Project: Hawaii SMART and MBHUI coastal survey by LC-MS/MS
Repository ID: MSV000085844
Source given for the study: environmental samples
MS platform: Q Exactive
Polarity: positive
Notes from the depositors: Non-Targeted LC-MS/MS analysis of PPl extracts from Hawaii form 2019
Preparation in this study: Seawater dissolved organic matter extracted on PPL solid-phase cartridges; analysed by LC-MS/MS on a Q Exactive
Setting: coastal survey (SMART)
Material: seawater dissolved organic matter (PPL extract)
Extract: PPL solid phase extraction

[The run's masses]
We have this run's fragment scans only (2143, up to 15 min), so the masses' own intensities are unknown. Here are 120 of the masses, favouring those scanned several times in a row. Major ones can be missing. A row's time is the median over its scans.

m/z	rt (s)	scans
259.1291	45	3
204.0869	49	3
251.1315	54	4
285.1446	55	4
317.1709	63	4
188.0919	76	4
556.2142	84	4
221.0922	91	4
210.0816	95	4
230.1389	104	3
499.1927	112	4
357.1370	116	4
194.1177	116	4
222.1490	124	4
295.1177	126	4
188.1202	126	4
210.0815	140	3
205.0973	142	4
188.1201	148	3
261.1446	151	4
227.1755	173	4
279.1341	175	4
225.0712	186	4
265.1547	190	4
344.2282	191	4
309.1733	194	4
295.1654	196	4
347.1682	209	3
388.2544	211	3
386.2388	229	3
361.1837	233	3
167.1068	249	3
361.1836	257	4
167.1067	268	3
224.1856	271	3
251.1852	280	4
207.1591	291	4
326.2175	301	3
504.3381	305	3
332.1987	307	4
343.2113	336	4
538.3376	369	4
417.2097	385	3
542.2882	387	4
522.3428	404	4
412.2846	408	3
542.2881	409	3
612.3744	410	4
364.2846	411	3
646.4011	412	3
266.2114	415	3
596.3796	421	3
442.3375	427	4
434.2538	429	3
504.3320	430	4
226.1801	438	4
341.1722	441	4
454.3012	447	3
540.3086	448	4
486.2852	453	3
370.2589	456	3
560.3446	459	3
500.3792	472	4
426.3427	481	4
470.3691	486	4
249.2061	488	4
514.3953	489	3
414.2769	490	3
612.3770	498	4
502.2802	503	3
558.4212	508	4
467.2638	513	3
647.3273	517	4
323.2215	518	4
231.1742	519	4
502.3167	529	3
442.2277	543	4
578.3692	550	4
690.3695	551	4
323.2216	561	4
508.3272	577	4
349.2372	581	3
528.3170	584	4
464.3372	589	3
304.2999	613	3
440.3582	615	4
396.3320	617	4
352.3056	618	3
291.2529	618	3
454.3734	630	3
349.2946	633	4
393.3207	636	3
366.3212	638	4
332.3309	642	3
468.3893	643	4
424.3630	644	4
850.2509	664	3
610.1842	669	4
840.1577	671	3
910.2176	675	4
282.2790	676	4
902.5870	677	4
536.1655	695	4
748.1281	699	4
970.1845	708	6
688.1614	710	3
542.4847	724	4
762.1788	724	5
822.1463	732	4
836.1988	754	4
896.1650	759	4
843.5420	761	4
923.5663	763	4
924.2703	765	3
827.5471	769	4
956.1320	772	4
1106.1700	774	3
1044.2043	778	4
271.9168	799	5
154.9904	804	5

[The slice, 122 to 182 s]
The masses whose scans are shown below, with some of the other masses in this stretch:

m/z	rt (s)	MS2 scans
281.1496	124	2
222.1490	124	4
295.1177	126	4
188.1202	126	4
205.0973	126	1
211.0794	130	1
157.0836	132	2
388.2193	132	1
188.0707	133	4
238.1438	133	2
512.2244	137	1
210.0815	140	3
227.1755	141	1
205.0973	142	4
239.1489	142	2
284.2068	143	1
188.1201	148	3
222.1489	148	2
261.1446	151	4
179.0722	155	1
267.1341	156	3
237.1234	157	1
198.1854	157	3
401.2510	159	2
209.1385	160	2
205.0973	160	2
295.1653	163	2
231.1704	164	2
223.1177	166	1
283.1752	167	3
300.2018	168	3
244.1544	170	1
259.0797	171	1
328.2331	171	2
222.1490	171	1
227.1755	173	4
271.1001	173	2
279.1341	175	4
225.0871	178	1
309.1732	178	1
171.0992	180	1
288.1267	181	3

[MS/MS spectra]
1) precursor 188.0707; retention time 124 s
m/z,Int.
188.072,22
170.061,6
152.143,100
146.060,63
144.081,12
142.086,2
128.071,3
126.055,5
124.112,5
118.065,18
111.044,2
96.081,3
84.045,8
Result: Composition C11H10NO2+; not identified further.

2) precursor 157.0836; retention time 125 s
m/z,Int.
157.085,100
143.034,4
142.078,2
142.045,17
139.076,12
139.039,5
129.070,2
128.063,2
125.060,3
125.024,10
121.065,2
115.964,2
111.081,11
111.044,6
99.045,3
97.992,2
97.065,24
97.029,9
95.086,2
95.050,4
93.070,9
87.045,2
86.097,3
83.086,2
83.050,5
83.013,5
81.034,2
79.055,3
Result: Fragments with one fitting formula: 111.044 C6H7O2+, 99.045 C5H7O2+, 97.029 C5H5O2+, 87.045 C4H7O2+, 83.050 C5H7O+, 83.013 C4H3O2+. No confident formula. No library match.

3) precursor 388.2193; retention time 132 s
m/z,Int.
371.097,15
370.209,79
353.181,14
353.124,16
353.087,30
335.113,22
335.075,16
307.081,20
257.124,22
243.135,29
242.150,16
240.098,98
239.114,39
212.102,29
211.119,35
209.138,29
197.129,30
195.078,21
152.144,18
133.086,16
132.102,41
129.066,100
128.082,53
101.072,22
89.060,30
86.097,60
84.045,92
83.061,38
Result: C16H30N5O6+; most likely C16H29N5O6 as [M+H]+. No structure assigned.
Peak assignments: 83.061: C4H7N2+ | 84.045: C4H6NO+ | 86.097: C5H12N+ | 89.060: C4H9O2+ | 101.072: C4H9N2O+ | 128.082: C5H10N3O+ | 129.066: C5H9N2O2+ | 132.102: C6H14NO2+ | 133.086: C6H13O3+ | 152.144: C10H18N+ | 195.078: C9H11N2O3+ | 197.129: C10H17N2O2+ | 209.138: C9H21O5+ | 211.119: C9H15N4O2+ | 239.114: C10H15N4O3+ | 240.098: C10H14N3O4+ | 242.150: C11H20N3O3+ | 243.135: C11H19N2O4+ | 257.124: C10H17N4O4+ | 370.209: C16H28N5O5+
Chance of each structure for C16H29N5O6 [M+H]+: Gln-Gln-Leu, CC(C)CC(NC(=O)C(CCC(N)=O)NC(=O)C(N)CCC(N)=O)C(=O)O: 0.28 | Gln-Gln-Ile, CCC(C)C(NC(=O)C(CCC(N)=O)NC(=O)C(N)CCC(N)=O)C(=O)O: 0.15 | other: 0.57

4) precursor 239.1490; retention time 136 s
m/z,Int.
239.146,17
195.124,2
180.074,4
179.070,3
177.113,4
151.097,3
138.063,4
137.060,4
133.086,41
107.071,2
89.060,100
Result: Likely pentaethylene glycol, OCCOCCOCCOCCOCCO (C10H22O6, [M+H]+).
Peak assignments: 89.060: C4H9O2+ | 133.086: C6H13O3+ | 137.060: C8H9O2+
Chance of each structure for C10H22O6 [M+H]+: pentaethylene glycol, OCCOCCOCCOCCOCCO: 0.83 | other: 0.17

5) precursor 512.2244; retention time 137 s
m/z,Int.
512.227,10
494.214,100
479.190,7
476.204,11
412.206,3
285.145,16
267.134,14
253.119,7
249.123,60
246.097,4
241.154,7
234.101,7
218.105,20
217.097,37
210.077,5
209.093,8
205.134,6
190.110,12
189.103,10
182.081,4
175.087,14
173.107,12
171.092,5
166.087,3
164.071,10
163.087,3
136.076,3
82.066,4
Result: Precursor loses H2O to 494.214, 2 H2O to 476.204. Fragments with one fitting formula: 173.107 C11H13N2+, 171.092 C11H11N2+. Ranked ion formulas (unconfirmed): C23H34N3O10+ 0.27. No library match.

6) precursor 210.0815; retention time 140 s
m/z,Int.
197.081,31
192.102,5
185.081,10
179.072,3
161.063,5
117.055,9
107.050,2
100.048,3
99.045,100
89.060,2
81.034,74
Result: Fragments with one fitting formula: 117.055 C5H9O3+. No confident formula. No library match.

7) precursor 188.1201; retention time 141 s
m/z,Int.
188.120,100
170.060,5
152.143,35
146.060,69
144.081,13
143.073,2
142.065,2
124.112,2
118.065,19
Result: Ion formula probably C10H19ClN+.

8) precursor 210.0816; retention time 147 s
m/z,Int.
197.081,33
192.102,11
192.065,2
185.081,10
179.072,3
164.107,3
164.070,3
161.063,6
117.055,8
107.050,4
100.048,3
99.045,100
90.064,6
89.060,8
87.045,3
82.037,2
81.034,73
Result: Fragments with one fitting formula: 117.055 C5H9O3+, 89.060 C4H9O2+. No confident formula. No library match.

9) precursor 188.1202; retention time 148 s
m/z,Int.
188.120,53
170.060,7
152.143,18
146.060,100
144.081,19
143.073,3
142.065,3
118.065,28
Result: Ion formula probably C10H19ClN+. Some main peaks are unassigned, so the spectrum may be mixed.

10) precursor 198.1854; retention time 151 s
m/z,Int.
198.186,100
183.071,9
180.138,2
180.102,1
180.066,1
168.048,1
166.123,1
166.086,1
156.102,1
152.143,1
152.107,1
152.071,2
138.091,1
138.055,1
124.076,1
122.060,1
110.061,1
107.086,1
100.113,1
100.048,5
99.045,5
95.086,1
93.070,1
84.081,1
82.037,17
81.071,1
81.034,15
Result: Ion formula probably C12H24NO+. This spectrum alone may not be enough to confirm it.

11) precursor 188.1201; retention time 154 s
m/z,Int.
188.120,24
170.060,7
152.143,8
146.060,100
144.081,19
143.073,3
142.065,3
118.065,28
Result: Ion formula probably C10H19ClN+. A better scan would help confirm this. Some main peaks are unassigned, so the spectrum may be mixed.

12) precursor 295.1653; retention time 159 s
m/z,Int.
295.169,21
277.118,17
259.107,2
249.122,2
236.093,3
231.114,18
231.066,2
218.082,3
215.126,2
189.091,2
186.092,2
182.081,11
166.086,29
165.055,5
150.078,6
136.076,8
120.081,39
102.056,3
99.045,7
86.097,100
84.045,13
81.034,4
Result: Tentatively H-Leu-Tyr-OH, CC(C)CC(N)C(=O)NC(Cc1ccc(O)cc1)C(=O)O or a related isomer (C15H22N2O4, [M+H]+). Likely class: Carboxylic acids and derivatives.
Peak assignments: 81.034: C5H5O+ | 84.045: C4H6NO+ | 86.097: C5H12N+ | 99.045: C5H7O2+ | 120.081: C8H10N+ | 136.076: C8H10NO+ | 165.055: C9H9O3+ | 166.086: C9H12NO2+ | 182.081: C9H12NO3+ | 231.114: C13H15N2O2+ | 295.169: C15H23N2O4+ precursor

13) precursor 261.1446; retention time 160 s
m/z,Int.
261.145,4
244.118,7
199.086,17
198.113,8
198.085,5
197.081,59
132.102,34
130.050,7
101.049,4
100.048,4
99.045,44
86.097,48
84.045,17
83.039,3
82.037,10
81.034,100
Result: [M+H]+ of C11H20N2O5; probably gamma-Glutamylleucine, CC(C)CC(NC(=O)CCC(N)C(=O)O)C(=O)O or a near isomer. Likely class: Carboxylic acids and derivatives.
Peak assignments: 81.034: C5H5O+ | 84.045: C4H6NO+ | 86.097: C5H12N+ | 99.045: C5H7O2+ | 130.050: C5H8NO3+ | 132.102: C6H14NO2+ | 197.081: C10H13O4+ | 198.113: C10H16NO3+ | 244.118: C11H18NO5+ | 261.145: C11H21N2O5+ precursor
Chance of each structure for C11H20N2O5 [M+H]+: gamma-Glutamylleucine, CC(C)CC(NC(=O)CCC(N)C(=O)O)C(=O)O: 0.29 | CC(C)CC(NC(CCC(N)=O)C(=O)O)C(=O)O: 0.06 | gamma-Glu-Ile, CCC(C)C(NC(=O)CCC(N)C(=O)O)C(=O)O: 0.05 | other: 0.60

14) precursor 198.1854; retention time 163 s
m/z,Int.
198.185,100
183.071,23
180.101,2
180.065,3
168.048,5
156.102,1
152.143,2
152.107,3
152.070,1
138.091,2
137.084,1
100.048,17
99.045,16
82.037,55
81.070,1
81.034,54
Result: Ion formula probably C12H24NO+. This spectrum alone may not be enough to confirm it.

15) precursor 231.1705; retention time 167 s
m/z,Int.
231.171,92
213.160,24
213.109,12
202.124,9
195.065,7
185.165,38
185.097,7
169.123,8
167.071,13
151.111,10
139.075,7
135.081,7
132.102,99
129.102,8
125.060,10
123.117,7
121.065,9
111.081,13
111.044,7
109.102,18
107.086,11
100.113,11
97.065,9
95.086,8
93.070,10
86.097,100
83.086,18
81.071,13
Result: C11H23N2O3+; most likely C11H22N2O3 as [M+H]+. No structure assigned. Likely class: Carboxylic acids and derivatives. A better scan would help confirm this.
Peak assignments: 81.071: C6H9+ | 83.086: C6H11+ | 86.097: C5H12N+ | 93.070: C7H9+ | 95.086: C7H11+ | 97.065: C6H9O+ | 100.113: C6H14N+ | 107.086: C8H11+ | 109.102: C8H13+ | 111.044: C6H7O2+ | 111.081: C7H11O+ | 121.065: C8H9O+ | 123.117: C9H15+ | 125.060: C7H9O2+ | 129.102: C6H13N2O+ | 132.102: C6H14NO2+ | 135.081: C9H11O+ | 139.075: C8H11O2+ | 151.111: C10H15O+ | 169.123: C10H17O2+ | 185.165: C10H21N2O+ | 213.160: C11H21N2O2+ | 231.171: C11H23N2O3+ precursor

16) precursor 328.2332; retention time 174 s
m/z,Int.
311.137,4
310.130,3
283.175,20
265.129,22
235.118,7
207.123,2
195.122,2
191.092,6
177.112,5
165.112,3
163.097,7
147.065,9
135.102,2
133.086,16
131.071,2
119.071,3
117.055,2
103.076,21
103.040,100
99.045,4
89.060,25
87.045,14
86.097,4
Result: C14H34NO7+; most likely C14H30O7 as [M+NH4]+. No structure assigned. Likely class: Organooxygen compounds.
Peak assignments: 87.045: C4H7O2+ | 89.060: C4H9O2+ | 103.040: C4H7O3+ | 103.076: C5H11O2+ | 133.086: C6H13O3+ | 147.065: C6H11O4+ | 163.097: C7H15O4+ | 177.112: C8H17O4+ | 283.175: C12H27O7+

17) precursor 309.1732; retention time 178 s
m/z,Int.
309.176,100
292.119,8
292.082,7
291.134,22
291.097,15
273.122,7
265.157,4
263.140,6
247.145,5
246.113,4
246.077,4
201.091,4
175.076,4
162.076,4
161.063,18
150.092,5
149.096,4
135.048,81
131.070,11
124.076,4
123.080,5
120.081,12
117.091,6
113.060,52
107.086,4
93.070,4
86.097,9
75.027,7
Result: Fragments with one fitting formula: 150.092 C9H12NO+, 131.070 C6H11O3+, 120.081 C8H10N+, 117.091 C6H13O2+, 107.086 C8H11+, 93.070 C7H9+, 86.097 C5H12N+. No confident formula. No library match.

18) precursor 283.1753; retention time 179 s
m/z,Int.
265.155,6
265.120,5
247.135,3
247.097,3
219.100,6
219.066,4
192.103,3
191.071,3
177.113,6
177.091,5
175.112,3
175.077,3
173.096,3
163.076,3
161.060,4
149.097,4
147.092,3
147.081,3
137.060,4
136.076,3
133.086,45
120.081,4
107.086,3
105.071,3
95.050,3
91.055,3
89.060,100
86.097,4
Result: Likely Hexaethylene glycol, OCCOCCOCCOCCOCCOCCO (C12H26O7, [M+H]+).
Peak assignments: 89.060: C4H9O2+ | 133.086: C6H13O3+ | 177.113: C8H17O4+
Chance of each structure for C12H26O7 [M+H]+: Hexaethylene glycol, OCCOCCOCCOCCOCCOCCO: 0.79 | other: 0.21

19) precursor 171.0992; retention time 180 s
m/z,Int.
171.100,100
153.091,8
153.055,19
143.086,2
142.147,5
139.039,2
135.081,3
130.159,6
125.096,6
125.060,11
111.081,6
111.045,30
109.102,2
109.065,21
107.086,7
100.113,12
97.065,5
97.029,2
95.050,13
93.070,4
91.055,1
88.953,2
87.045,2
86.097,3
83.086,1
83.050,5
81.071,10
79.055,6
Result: Fragments with one fitting formula: 125.060 C7H9O2+, 111.045 C6H7O2+, 97.065 C6H9O+, 97.029 C5H5O2+, 95.050 C6H7O+. No confident formula. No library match.

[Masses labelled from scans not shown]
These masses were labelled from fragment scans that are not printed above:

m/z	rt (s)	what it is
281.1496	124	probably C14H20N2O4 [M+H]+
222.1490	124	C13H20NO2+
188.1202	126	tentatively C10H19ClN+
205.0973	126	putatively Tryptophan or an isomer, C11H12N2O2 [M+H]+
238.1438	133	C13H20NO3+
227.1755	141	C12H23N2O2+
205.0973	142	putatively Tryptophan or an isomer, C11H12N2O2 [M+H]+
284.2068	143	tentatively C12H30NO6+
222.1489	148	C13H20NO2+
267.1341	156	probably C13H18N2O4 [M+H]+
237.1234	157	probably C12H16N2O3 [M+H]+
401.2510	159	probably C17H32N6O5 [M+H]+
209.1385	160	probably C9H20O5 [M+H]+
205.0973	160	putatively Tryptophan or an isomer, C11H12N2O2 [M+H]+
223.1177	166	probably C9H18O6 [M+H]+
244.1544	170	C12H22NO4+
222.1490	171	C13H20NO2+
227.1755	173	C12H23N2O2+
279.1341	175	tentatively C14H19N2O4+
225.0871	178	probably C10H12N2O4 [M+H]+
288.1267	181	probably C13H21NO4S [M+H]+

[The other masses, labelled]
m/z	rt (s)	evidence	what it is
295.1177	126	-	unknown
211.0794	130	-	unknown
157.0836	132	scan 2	unknown
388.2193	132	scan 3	probably C16H29N5O6 [M+H]+
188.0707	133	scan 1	probably C11H10NO2+
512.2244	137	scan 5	unknown
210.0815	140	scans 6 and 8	unknown
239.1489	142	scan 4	likely pentaethylene glycol, C10H22O6 [M+H]+, usually a lab contaminant
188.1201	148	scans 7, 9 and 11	tentatively C10H19ClN+
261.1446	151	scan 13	likely gamma-Glutamylleucine or an isomer, C11H20N2O5 [M+H]+
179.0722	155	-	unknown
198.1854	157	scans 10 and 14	tentatively C12H24NO+
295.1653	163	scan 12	tentatively H-Leu-Tyr-OH or an isomer, C15H22N2O4 [M+H]+
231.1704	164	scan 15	probably C11H22N2O3 [M+H]+
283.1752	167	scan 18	likely Hexaethylene glycol, C12H26O7 [M+H]+, usually a lab contaminant
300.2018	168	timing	probably [M+NH4]+ of the molecule that gives 283.1752 (likely Hexaethylene glycol), usually a lab contaminant
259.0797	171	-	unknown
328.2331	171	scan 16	probably C14H30O7 [M+NH4]+
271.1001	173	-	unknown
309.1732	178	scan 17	unknown
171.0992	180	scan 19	unknown

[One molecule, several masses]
- At 167 s, 2 masses probably come from one molecule, likely Hexaethylene glycol (C12H26O7), usually a lab contaminant: 283.1752 [M+H]+ and 300.2018 [M+NH4]+.